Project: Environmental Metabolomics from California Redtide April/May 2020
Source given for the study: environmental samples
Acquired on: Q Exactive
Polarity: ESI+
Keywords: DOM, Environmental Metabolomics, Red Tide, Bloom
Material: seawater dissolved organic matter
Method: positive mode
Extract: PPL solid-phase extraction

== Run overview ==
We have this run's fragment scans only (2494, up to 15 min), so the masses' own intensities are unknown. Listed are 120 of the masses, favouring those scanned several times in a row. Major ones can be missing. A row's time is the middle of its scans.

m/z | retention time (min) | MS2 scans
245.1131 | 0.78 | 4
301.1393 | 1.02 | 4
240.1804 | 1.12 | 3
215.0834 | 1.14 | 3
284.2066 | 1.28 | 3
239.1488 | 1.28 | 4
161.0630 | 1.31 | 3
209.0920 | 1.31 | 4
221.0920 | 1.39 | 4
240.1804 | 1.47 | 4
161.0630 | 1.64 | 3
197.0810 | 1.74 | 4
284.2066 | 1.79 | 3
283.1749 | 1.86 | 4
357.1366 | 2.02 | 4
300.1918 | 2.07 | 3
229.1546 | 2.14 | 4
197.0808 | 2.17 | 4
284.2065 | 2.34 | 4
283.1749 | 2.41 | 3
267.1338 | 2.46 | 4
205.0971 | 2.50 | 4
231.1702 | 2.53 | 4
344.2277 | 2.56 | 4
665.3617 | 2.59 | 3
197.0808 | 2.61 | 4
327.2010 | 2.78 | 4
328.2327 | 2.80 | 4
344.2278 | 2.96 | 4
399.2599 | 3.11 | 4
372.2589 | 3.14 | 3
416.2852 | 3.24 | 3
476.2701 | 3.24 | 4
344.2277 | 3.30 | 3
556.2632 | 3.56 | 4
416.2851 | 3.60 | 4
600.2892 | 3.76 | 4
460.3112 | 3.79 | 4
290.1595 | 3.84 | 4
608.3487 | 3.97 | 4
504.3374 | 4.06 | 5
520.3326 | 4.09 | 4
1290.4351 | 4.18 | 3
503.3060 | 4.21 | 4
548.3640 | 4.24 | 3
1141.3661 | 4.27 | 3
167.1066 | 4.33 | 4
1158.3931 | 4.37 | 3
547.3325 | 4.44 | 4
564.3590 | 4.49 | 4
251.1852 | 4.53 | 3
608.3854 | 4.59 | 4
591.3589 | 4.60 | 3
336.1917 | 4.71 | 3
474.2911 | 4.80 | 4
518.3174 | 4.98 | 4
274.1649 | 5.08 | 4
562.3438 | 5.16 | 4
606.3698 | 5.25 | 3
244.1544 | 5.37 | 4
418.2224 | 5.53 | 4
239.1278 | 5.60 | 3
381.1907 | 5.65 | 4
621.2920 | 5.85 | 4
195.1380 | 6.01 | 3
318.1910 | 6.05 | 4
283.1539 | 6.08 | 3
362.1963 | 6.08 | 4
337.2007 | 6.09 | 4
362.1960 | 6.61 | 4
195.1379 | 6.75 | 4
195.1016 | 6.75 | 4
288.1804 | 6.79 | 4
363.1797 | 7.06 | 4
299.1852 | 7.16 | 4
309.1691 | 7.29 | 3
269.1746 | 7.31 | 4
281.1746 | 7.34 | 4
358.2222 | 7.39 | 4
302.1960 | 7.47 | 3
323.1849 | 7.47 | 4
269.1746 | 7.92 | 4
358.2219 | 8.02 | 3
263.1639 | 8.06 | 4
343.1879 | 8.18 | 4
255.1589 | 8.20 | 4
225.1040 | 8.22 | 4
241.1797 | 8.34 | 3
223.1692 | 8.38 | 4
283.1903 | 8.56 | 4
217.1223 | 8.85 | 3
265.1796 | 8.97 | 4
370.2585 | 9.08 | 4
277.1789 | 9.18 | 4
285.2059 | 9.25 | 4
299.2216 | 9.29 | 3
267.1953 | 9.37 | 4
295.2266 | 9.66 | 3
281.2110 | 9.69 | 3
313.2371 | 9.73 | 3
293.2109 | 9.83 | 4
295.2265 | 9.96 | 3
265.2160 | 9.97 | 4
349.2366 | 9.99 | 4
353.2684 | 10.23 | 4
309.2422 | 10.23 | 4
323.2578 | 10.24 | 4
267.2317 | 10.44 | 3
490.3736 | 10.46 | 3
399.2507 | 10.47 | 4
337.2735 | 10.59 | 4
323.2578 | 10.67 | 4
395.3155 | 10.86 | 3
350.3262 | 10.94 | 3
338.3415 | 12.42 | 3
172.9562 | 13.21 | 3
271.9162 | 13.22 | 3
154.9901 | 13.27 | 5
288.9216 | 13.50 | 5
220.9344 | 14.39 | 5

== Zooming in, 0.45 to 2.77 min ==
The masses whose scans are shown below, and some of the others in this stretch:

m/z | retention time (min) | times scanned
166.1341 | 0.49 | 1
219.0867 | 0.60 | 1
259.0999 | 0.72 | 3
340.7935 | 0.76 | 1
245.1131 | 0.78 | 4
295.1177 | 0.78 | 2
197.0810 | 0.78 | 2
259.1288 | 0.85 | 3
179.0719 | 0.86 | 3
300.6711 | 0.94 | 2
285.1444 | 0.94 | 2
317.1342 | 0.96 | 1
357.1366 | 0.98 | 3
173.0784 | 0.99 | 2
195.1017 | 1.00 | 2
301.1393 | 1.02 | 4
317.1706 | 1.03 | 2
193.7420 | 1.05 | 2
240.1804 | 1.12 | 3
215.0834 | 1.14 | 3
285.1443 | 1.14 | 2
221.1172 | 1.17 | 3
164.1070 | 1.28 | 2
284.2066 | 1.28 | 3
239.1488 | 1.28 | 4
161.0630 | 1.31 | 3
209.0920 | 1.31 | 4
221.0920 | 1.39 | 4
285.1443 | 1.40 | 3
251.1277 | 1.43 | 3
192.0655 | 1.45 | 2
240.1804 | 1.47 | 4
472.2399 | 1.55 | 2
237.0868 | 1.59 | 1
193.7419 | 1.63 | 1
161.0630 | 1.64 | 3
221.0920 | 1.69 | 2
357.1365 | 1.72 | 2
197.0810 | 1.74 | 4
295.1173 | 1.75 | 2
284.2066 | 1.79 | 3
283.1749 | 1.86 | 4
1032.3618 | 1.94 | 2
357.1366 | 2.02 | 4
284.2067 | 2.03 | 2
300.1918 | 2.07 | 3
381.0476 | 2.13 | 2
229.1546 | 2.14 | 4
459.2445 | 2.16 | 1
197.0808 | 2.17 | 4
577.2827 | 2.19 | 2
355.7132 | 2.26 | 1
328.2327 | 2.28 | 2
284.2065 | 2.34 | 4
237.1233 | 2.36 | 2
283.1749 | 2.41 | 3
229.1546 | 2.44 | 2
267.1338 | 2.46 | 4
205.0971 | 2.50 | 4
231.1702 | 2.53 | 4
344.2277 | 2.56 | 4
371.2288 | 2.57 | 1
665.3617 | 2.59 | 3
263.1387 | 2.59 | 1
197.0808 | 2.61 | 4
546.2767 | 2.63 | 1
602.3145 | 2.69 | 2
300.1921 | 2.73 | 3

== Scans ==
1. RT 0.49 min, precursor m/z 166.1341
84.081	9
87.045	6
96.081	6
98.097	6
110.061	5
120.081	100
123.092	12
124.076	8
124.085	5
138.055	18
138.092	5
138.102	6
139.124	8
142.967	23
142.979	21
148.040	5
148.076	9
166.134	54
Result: Composition C9H16N3+; not identified further.
Peak formulas, by exact mass:
- 166.134 C9H16N3+ precursor
- 139.124 C8H15N2+ (loss of HCN)
- 138.102 C7H12N3+ (loss of C2H4)
- 120.081 C8H10N+ (loss of CH6N2)
- 98.097 C6H12N+ (loss of C3H4N2)
- 96.081 C6H10N+ (loss of C3H6N2)
- 84.081 C5H10N+ (loss of C4H6N2)

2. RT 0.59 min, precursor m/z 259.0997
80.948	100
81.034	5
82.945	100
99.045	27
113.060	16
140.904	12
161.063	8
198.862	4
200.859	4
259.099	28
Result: Small ions: 113.060 C6H9O2+, 99.045 C5H7O2+. No formula scored well. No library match.

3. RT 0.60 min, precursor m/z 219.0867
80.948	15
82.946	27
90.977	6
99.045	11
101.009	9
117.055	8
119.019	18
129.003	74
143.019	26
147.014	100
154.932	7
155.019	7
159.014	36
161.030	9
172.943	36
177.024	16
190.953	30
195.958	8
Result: Small ions: 117.055 C5H9O3+, 99.045 C5H7O2+. No formula scored well. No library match.

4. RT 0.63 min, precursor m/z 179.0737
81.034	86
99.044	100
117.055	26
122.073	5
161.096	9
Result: Best ion formula, uncertain: C7H15O3S+.
Peak formulas, by exact mass:
- 117.055 C5H9O3+ (loss of C2H6S)
- 99.044 C5H7O2+
- 81.034 C5H5O+
Structure candidates for C7H15O3S [M]+, most likely first:
- 14% C[S+](C)CC1OCC(O)C1O
- 9% C[S+](C)CC1OC(O)CC1O (in silico)
- 4% (4-carboxy-3-hydroxybutyl)-dimethylsulfanium, C[S+](C)CCC(O)CC(=O)O
- 73% something else

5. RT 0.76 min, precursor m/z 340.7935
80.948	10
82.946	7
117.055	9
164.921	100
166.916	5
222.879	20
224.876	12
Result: Reads as inorganic or metal-containing ion.

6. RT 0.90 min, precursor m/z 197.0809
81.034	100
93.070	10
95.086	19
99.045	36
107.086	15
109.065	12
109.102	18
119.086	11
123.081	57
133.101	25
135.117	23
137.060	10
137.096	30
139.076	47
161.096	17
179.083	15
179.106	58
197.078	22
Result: Composition C10H13O4+; not identified further.
Peak formulas, by exact mass:
- 139.076 C8H11O2+ (loss of C2H2O2)
- 137.060 C8H9O2+ (loss of C2H4O2)
- 119.086 C9H11+ (loss of CH2O4)
- 109.102 C8H13+ (loss of C2O4)
- 109.065 C7H9O+ (loss of C3H4O3)
- 107.086 C8H11+ (loss of C2H2O4)
- 99.045 C5H7O2+ (loss of C5H6O2)
- 95.086 C7H11+
- 93.070 C7H9+
- 81.034 C5H5O+

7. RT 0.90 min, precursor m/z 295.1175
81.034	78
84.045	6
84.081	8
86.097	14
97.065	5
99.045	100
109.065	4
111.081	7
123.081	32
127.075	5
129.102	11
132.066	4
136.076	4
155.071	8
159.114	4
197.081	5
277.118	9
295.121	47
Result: Small ions: 155.071 C8H11O3+, 129.102 C6H13N2O+, 111.081 C7H11O+, 99.045 C5H7O2+, 97.065 C6H9O+, 86.097 C5H12N+, 84.081 C5H10N+, 84.045 C4H6NO+, 81.034 C5H5O+. No formula scored well. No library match.

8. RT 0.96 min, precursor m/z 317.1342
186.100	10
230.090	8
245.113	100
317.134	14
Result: Likely formula C13H20N2O7 ([M+H]+, ion C13H21N2O7+). Class: Carboxylic acids and derivatives.
Peak formulas, by exact mass:
- 317.134 C13H21N2O7+ precursor
- 245.113 C10H17N2O5+ (loss of C3H4O2)

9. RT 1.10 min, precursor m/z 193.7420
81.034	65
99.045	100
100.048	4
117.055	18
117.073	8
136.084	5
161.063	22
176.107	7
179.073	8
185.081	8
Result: No formula scored well. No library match.

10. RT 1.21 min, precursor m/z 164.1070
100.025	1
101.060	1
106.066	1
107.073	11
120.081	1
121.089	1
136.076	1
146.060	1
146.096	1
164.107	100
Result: Likely formula C10H13NO ([M+H]+, ion C10H14NO+).
Peak formulas, by exact mass:
- 164.107 C10H14NO+ precursor
- 146.096 C10H12N+ (loss of H2O)
- 136.076 C8H10NO+ (loss of C2H4)
- 120.081 C8H10N+ (loss of C2H4O)
- 107.073 C7H9N+•
- 106.066 C7H8N+ (loss of C3H6O)
Structure candidates for C10H13NO [M+H]+, most likely first:
- 13% 1-(5-ethyl-2-pyridinyl)propan-2-one, CCc1ccc(CC(C)=O)nc1
- 87% something else

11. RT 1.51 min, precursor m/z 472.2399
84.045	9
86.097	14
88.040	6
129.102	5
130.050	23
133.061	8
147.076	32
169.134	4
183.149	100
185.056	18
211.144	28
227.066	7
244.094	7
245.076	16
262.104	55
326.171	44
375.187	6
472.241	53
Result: Likely formula C20H33N5O8 ([M+H]+, ion C20H34N5O8+). Class: Polypeptides.
Peak formulas, by exact mass:
- 472.241 C20H34N5O8+ precursor
- 326.171 C15H24N3O5+
- 262.104 C9H16N3O6+
- 244.094 C9H14N3O5+
- 227.066 C9H11N2O5+
- 211.144 C11H19N2O2+
- 185.056 C7H9N2O4+
- 183.149 C10H19N2O+
- 169.134 C9H17N2O+
- 147.076 C5H11N2O3+
- 133.061 C4H9N2O3+
- 130.050 C5H8NO3+
- 129.102 C6H13N2O+
- 88.040 C3H6NO2+
- 86.097 C5H12N+
- 84.045 C4H6NO+

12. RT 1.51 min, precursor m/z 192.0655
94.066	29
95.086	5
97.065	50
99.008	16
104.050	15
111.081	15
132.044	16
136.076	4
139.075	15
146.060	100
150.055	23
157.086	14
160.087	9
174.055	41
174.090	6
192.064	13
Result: Composition C10H10NO3+; not identified further.
Peak formulas, by exact mass:
- 192.064 C10H10NO3+ precursor
- 174.055 C10H8NO2+ (loss of H2O)
- 150.055 C8H8NO2+ (loss of C2H2O)
- 146.060 C9H8NO+ (loss of CH2O2)
- 136.076 C8H10NO+ (loss of C2O2)
- 132.044 C8H6NO+ (loss of C2H4O2)
- 104.050 C7H6N+ (loss of C3H4O3)
- 99.008 C4H3O3+ (loss of C6H7N)
- 94.066 C6H8N+ (loss of C4H2O3)

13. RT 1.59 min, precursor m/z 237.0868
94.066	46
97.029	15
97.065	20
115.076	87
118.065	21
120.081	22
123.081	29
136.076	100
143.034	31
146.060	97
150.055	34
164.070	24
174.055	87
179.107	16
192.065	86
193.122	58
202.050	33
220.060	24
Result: Tentative: Formylkynurenine (C11H12N2O4, [M+H]+), NC(CC(=O)c1ccccc1NC=O)C(=O)O, or a close isomer. Belongs to Organic oxygen compounds > Organooxygen compounds.
Peak formulas, by exact mass:
- 220.060 C11H10NO4+ (loss of NH3)
- 202.050 C11H8NO3+ (loss of H2O + NH3)
- 192.065 C10H10NO3+ (loss of CH3NO)
- 174.055 C10H8NO2+ (loss of CH5NO2)
- 164.070 C9H10NO2+ (loss of C2H3NO2)
- 150.055 C8H8NO2+ (loss of C3H5NO2)
- 146.060 C9H8NO+ (loss of C2H5NO3)
- 136.076 C8H10NO+
- 118.065 C8H8N+
- 94.066 C6H8N+

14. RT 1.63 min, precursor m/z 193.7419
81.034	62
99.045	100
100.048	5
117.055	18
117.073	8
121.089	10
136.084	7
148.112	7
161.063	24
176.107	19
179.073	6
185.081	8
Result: No formula scored well. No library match.

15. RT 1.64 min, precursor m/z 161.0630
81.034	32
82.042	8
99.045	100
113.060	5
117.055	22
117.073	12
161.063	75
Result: Mass differences fit CO2 to 117.073. Tentative formulas, best first: C7H13O2S+ 0.90. Under C7H13O2S+: fragment formulas: 117.073 C6H13S+, 113.060 C6H9O2+, 99.045 C5H7O2+, 81.034 C5H5O+. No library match. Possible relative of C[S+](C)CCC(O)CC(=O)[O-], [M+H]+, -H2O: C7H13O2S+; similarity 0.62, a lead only.

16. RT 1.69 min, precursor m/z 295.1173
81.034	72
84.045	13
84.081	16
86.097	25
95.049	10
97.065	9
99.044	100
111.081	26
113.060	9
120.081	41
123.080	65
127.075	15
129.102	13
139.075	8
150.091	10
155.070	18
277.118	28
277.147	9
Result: Small ions: 150.091 C9H12NO+, 129.102 C6H13N2O+, 127.075 C7H11O2+, 120.081 C8H10N+, 113.060 C6H9O2+, 111.081 C7H11O+, 99.044 C5H7O2+, 97.065 C6H9O+, 95.049 C6H7O+, 86.097 C5H12N+, 84.081 C5H10N+, 84.045 C4H6NO+, 81.034 C5H5O+. No formula scored well. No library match.

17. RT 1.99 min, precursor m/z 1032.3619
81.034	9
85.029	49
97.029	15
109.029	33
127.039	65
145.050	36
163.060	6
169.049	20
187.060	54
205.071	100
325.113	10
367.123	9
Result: Likely formula C38H62O31 ([M+NH4]+, ion C38H66NO31+).
Peak formulas, by exact mass:
- 325.113 C12H21O10+
- 205.071 C8H13O6+
- 187.060 C8H11O5+
- 169.049 C8H9O4+
- 163.060 C6H11O5+
- 145.050 C6H9O4+
- 127.039 C6H7O3+
- 109.029 C6H5O2+
- 97.029 C5H5O2+
- 85.029 C4H5O2+
- 81.034 C5H5O+
Structure candidates for C38H62O31 [M+NH4]+, most likely first:
- 18% 6-O-acetyl-alpha-cyclodextrin, CC(=O)OCC1OC2OC3C(CO)OC(OC4C(CO)OC(OC5C(CO)OC(OC6C(CO)OC(OC7C(CO)OC(OC1C(O)C2O)C(O)C7O)C(O)C6O)C(O)C5O)C(O)C4O)C(O)C3O
- 6% CC(=O)OC1C(O)C2OC(CO)C1OC1OC(CO)C(OC3OC(CO)C(OC4OC(CO)C(OC5OC(CO)C(OC6OC(CO)C(O2)C(O)C6O)C(O)C5O)C(O)C4O)C(O)C3O)C(O)C1O
- 76% something else

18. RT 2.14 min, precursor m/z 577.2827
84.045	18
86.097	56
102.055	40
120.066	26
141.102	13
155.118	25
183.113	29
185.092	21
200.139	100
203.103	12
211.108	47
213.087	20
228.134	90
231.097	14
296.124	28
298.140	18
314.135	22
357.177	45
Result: Likely formula C23H40N6O11 ([M+H]+, ion C23H41N6O11+). Class: Carboxylic acids and derivatives.
Peak formulas, by exact mass:
- 314.135 C13H20N3O6+
- 298.140 C13H20N3O5+
- 296.124 C13H18N3O5+
- 228.134 C10H18N3O3+
- 213.087 C9H13N2O4+
- 211.108 C10H15N2O3+
- 203.103 C8H15N2O4+
- 200.139 C9H18N3O2+
- 185.092 C8H13N2O3+
- 183.113 C9H15N2O2+
- 155.118 C8H15N2O+
- 141.102 C7H13N2O+
- 120.066 C4H10NO3+
- 102.055 C4H8NO2+
- 86.097 C5H12N+
- 84.045 C4H6NO+

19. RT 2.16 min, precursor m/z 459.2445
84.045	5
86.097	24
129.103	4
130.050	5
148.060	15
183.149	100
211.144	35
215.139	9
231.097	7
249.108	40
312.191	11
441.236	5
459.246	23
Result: Likely formula C20H34N4O8 ([M+H]+, ion C20H35N4O8+). Class: Polypeptides.
Peak formulas, by exact mass:
- 459.246 C20H35N4O8+ precursor
- 441.236 C20H33N4O7+ (loss of H2O)
- 249.108 C9H17N2O6+
- 231.097 C9H15N2O5+
- 215.139 C10H19N2O3+
- 211.144 C11H19N2O2+
- 183.149 C10H19N2O+
- 148.060 C5H10NO4+
- 130.050 C5H8NO3+
- 129.103 C6H13N2O+
- 86.097 C5H12N+
- 84.045 C4H6NO+

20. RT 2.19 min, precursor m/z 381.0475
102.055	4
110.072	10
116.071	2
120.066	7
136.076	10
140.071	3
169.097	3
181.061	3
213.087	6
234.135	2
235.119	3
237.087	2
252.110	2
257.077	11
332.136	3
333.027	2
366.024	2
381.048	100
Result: Small ions: 169.097 C8H13N2O2+, 140.071 C7H10NO2+, 136.076 C8H10NO+, 120.066 C4H10NO3+, 116.071 C5H10NO2+, 110.072 C5H8N3+, 102.055 C4H8NO2+. Tentative formulas, best first: C12H14N4NaO7S+ 0.10. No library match.

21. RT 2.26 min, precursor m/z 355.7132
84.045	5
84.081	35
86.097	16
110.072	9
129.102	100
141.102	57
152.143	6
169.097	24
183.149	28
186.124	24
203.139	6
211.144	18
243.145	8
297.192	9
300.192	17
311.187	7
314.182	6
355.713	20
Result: Small ions: 141.102 C7H13N2O+, 129.102 C6H13N2O+, 110.072 C5H8N3+, 86.097 C5H12N+, 84.081 C5H10N+. No formula scored well. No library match.

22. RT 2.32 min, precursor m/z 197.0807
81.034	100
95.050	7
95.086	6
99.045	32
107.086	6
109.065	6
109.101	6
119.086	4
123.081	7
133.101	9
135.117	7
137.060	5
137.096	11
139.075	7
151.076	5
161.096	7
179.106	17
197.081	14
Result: Composition C10H13O4+; not identified further.
Peak formulas, by exact mass:
- 197.081 C10H13O4+ precursor
- 151.076 C9H11O2+ (loss of CH2O2)
- 139.075 C8H11O2+ (loss of C2H2O2)
- 137.060 C8H9O2+ (loss of C2H4O2)
- 119.086 C9H11+ (loss of CH2O4)
- 109.101 C8H13+ (loss of C2O4)
- 109.065 C7H9O+ (loss of C3H4O3)
- 107.086 C8H11+ (loss of C2H2O4)
- 99.045 C5H7O2+ (loss of C5H6O2)
- 95.086 C7H11+
- 95.050 C6H7O+
- 81.034 C5H5O+

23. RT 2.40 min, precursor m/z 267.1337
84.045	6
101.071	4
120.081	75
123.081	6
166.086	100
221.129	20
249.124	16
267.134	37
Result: [M+H]+ of C13H18N2O4; probably H-Thr-Phe-OH, CC(O)C(N)C(=O)NC(Cc1ccccc1)C(=O)O or a near isomer. Class: Carboxylic acids and derivatives.
Peak formulas, by exact mass:
- 267.134 C13H19N2O4+ precursor
- 249.124 C13H17N2O3+ (loss of H2O)
- 221.129 C12H17N2O2+ (loss of CH2O2)
- 166.086 C9H12NO2+
- 120.081 C8H10N+
- 101.071 C4H9N2O+
- 84.045 C4H6NO+

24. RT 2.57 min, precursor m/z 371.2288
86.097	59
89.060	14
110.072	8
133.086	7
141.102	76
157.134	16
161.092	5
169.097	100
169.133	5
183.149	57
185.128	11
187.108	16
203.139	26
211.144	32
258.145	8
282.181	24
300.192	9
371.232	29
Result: Likely formula C17H30N4O5 ([M+H]+, ion C17H31N4O5+). Class: Polypeptides.
Peak formulas, by exact mass:
- 371.232 C17H31N4O5+ precursor
- 300.192 C14H26N3O4+ (loss of C3H5NO)
- 282.181 C14H24N3O3+ (loss of C3H7NO2)
- 258.145 C11H20N3O4+
- 211.144 C11H19N2O2+
- 203.139 C9H19N2O3+
- 187.108 C8H15N2O3+
- 185.128 C9H17N2O2+
- 183.149 C10H19N2O+
- 169.133 C9H17N2O+
- 169.097 C8H13N2O2+
- 161.092 C6H13N2O3+
- 157.134 C8H17N2O+
- 141.102 C7H13N2O+
- 110.072 C5H8N3+
- 86.097 C5H12N+
Structure candidates for C17H30N4O5 [M+H]+, most likely first:
- 16% CC(C)CC(NC(=O)C1CCCN1C(=O)C(C)N)C(=O)NC(C)C(=O)O (in silico)
- 84% something else

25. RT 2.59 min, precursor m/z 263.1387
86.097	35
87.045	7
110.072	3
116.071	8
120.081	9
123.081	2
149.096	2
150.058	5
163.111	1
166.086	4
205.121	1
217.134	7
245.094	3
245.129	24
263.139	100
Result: Composition C14H19N2O3+; not identified further. Class: Carboxylic acids and derivatives.
Peak formulas, by exact mass:
- 263.139 C14H19N2O3+ precursor
- 245.129 C14H17N2O2+ (loss of H2O)
- 217.134 C13H17N2O+ (loss of CH2O2)
- 166.086 C9H12NO2+ (loss of C5H7NO)
- 163.111 C11H15O+
- 149.096 C10H13O+
- 120.081 C8H10N+
- 116.071 C5H10NO2+
- 87.045 C4H7O2+
- 86.097 C5H12N+

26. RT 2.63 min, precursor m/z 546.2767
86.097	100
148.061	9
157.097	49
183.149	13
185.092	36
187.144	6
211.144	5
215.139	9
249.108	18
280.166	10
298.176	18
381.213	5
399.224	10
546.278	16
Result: Likely formula C23H39N5O10 ([M+H]+, ion C23H40N5O10+). Class: Polypeptides.
Peak formulas, by exact mass:
- 546.278 C23H40N5O10+ precursor
- 298.176 C14H24N3O4+
- 280.166 C14H22N3O3+
- 249.108 C9H17N2O6+
- 215.139 C10H19N2O3+
- 211.144 C11H19N2O2+
- 187.144 C9H19N2O2+
- 185.092 C8H13N2O3+
- 183.149 C10H19N2O+
- 157.097 C7H13N2O2+
- 148.061 C5H10NO4+
- 86.097 C5H12N+

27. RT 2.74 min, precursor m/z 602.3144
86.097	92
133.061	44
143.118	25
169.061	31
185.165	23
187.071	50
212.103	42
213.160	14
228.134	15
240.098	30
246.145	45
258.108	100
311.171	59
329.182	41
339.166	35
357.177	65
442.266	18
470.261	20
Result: Likely formula C25H43N7O10 ([M+H]+, ion C25H44N7O10+). Class: Carboxylic acids and derivatives.
Peak formulas, by exact mass:
- 470.261 C21H36N5O7+
- 357.177 C14H29O10+
- 258.108 C10H16N3O5+
- 246.145 C10H20N3O4+
- 240.098 C10H14N3O4+
- 228.134 C10H18N3O3+
- 213.160 C11H21N2O2+
- 212.103 C9H14N3O3+
- 187.071 C7H11N2O4+
- 185.165 C10H21N2O+
- 169.061 C7H9N2O3+
- 143.118 C7H15N2O+
- 133.061 C4H9N2O3+
- 86.097 C5H12N+

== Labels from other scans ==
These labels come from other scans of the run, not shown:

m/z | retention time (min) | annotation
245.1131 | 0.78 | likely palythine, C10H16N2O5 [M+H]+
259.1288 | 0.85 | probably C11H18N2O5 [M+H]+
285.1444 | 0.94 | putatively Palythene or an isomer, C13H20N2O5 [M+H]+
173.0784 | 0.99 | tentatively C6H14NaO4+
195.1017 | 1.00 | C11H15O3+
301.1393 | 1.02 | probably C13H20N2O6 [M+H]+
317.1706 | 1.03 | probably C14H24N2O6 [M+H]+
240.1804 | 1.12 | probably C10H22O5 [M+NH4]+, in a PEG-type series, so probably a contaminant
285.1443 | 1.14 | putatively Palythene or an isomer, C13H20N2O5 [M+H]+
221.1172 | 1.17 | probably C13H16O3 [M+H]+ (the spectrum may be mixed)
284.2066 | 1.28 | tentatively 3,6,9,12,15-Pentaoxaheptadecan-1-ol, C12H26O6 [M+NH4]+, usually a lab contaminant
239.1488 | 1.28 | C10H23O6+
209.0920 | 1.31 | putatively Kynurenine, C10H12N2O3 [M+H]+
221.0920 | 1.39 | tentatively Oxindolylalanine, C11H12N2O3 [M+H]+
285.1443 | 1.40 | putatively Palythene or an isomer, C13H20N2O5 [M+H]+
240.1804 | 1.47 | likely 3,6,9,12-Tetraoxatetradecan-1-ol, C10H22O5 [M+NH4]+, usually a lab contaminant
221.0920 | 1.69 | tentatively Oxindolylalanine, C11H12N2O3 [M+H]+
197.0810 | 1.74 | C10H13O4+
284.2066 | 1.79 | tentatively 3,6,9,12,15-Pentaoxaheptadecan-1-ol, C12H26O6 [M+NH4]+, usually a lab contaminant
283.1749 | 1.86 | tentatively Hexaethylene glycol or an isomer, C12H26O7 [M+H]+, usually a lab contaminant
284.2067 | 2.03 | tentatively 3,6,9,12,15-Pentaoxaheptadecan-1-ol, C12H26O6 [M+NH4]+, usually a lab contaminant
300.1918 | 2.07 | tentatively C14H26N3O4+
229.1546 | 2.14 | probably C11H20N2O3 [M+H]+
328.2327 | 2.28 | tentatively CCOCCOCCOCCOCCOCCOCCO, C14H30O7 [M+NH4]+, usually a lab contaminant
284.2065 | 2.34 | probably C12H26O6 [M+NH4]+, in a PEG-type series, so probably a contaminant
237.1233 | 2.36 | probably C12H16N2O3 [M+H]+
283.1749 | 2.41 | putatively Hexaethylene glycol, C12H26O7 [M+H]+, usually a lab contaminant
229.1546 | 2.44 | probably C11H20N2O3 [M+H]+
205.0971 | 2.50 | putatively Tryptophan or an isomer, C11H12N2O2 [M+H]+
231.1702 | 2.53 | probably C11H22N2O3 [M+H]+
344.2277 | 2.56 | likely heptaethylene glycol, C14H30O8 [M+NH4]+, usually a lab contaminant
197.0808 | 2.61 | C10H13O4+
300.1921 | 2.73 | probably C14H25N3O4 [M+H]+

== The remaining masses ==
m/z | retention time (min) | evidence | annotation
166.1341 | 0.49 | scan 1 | C9H16N3+
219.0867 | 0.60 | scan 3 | unlabelled
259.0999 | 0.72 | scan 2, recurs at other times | unlabelled (perhaps background, or a peak's tail)
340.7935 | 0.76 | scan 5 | probably an inorganic or metal-containing ion
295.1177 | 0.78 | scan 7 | unlabelled
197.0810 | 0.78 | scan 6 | C10H13O4+
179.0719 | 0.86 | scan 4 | tentatively C7H15O3S+
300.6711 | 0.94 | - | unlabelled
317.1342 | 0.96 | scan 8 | probably C13H20N2O7 [M+H]+
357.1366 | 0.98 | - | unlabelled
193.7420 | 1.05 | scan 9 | unlabelled
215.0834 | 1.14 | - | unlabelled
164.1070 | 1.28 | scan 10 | probably C10H13NO [M+H]+
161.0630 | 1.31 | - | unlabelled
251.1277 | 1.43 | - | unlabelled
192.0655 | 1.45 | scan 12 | C10H10NO3+
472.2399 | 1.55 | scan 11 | probably C20H33N5O8 [M+H]+
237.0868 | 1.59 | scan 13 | tentatively Formylkynurenine or an isomer, C11H12N2O4 [M+H]+
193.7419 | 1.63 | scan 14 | unlabelled
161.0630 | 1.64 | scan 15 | unlabelled
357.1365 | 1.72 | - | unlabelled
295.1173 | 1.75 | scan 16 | unlabelled
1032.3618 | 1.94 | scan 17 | probably C38H62O31 [M+NH4]+
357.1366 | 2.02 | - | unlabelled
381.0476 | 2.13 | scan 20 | unlabelled
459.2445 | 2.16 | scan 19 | probably C20H34N4O8 [M+H]+
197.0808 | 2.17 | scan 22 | C10H13O4+
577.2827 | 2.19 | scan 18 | probably C23H40N6O11 [M+H]+
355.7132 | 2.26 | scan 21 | unlabelled
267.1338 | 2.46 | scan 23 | likely H-Thr-Phe-OH or an isomer, C13H18N2O4 [M+H]+
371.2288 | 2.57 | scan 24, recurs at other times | probably C17H30N4O5 [M+H]+ (perhaps background, or a peak's tail)
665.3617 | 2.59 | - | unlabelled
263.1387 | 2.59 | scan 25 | C14H19N2O3+
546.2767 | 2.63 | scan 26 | probably C23H39N5O10 [M+H]+
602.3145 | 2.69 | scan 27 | probably C25H43N7O10 [M+H]+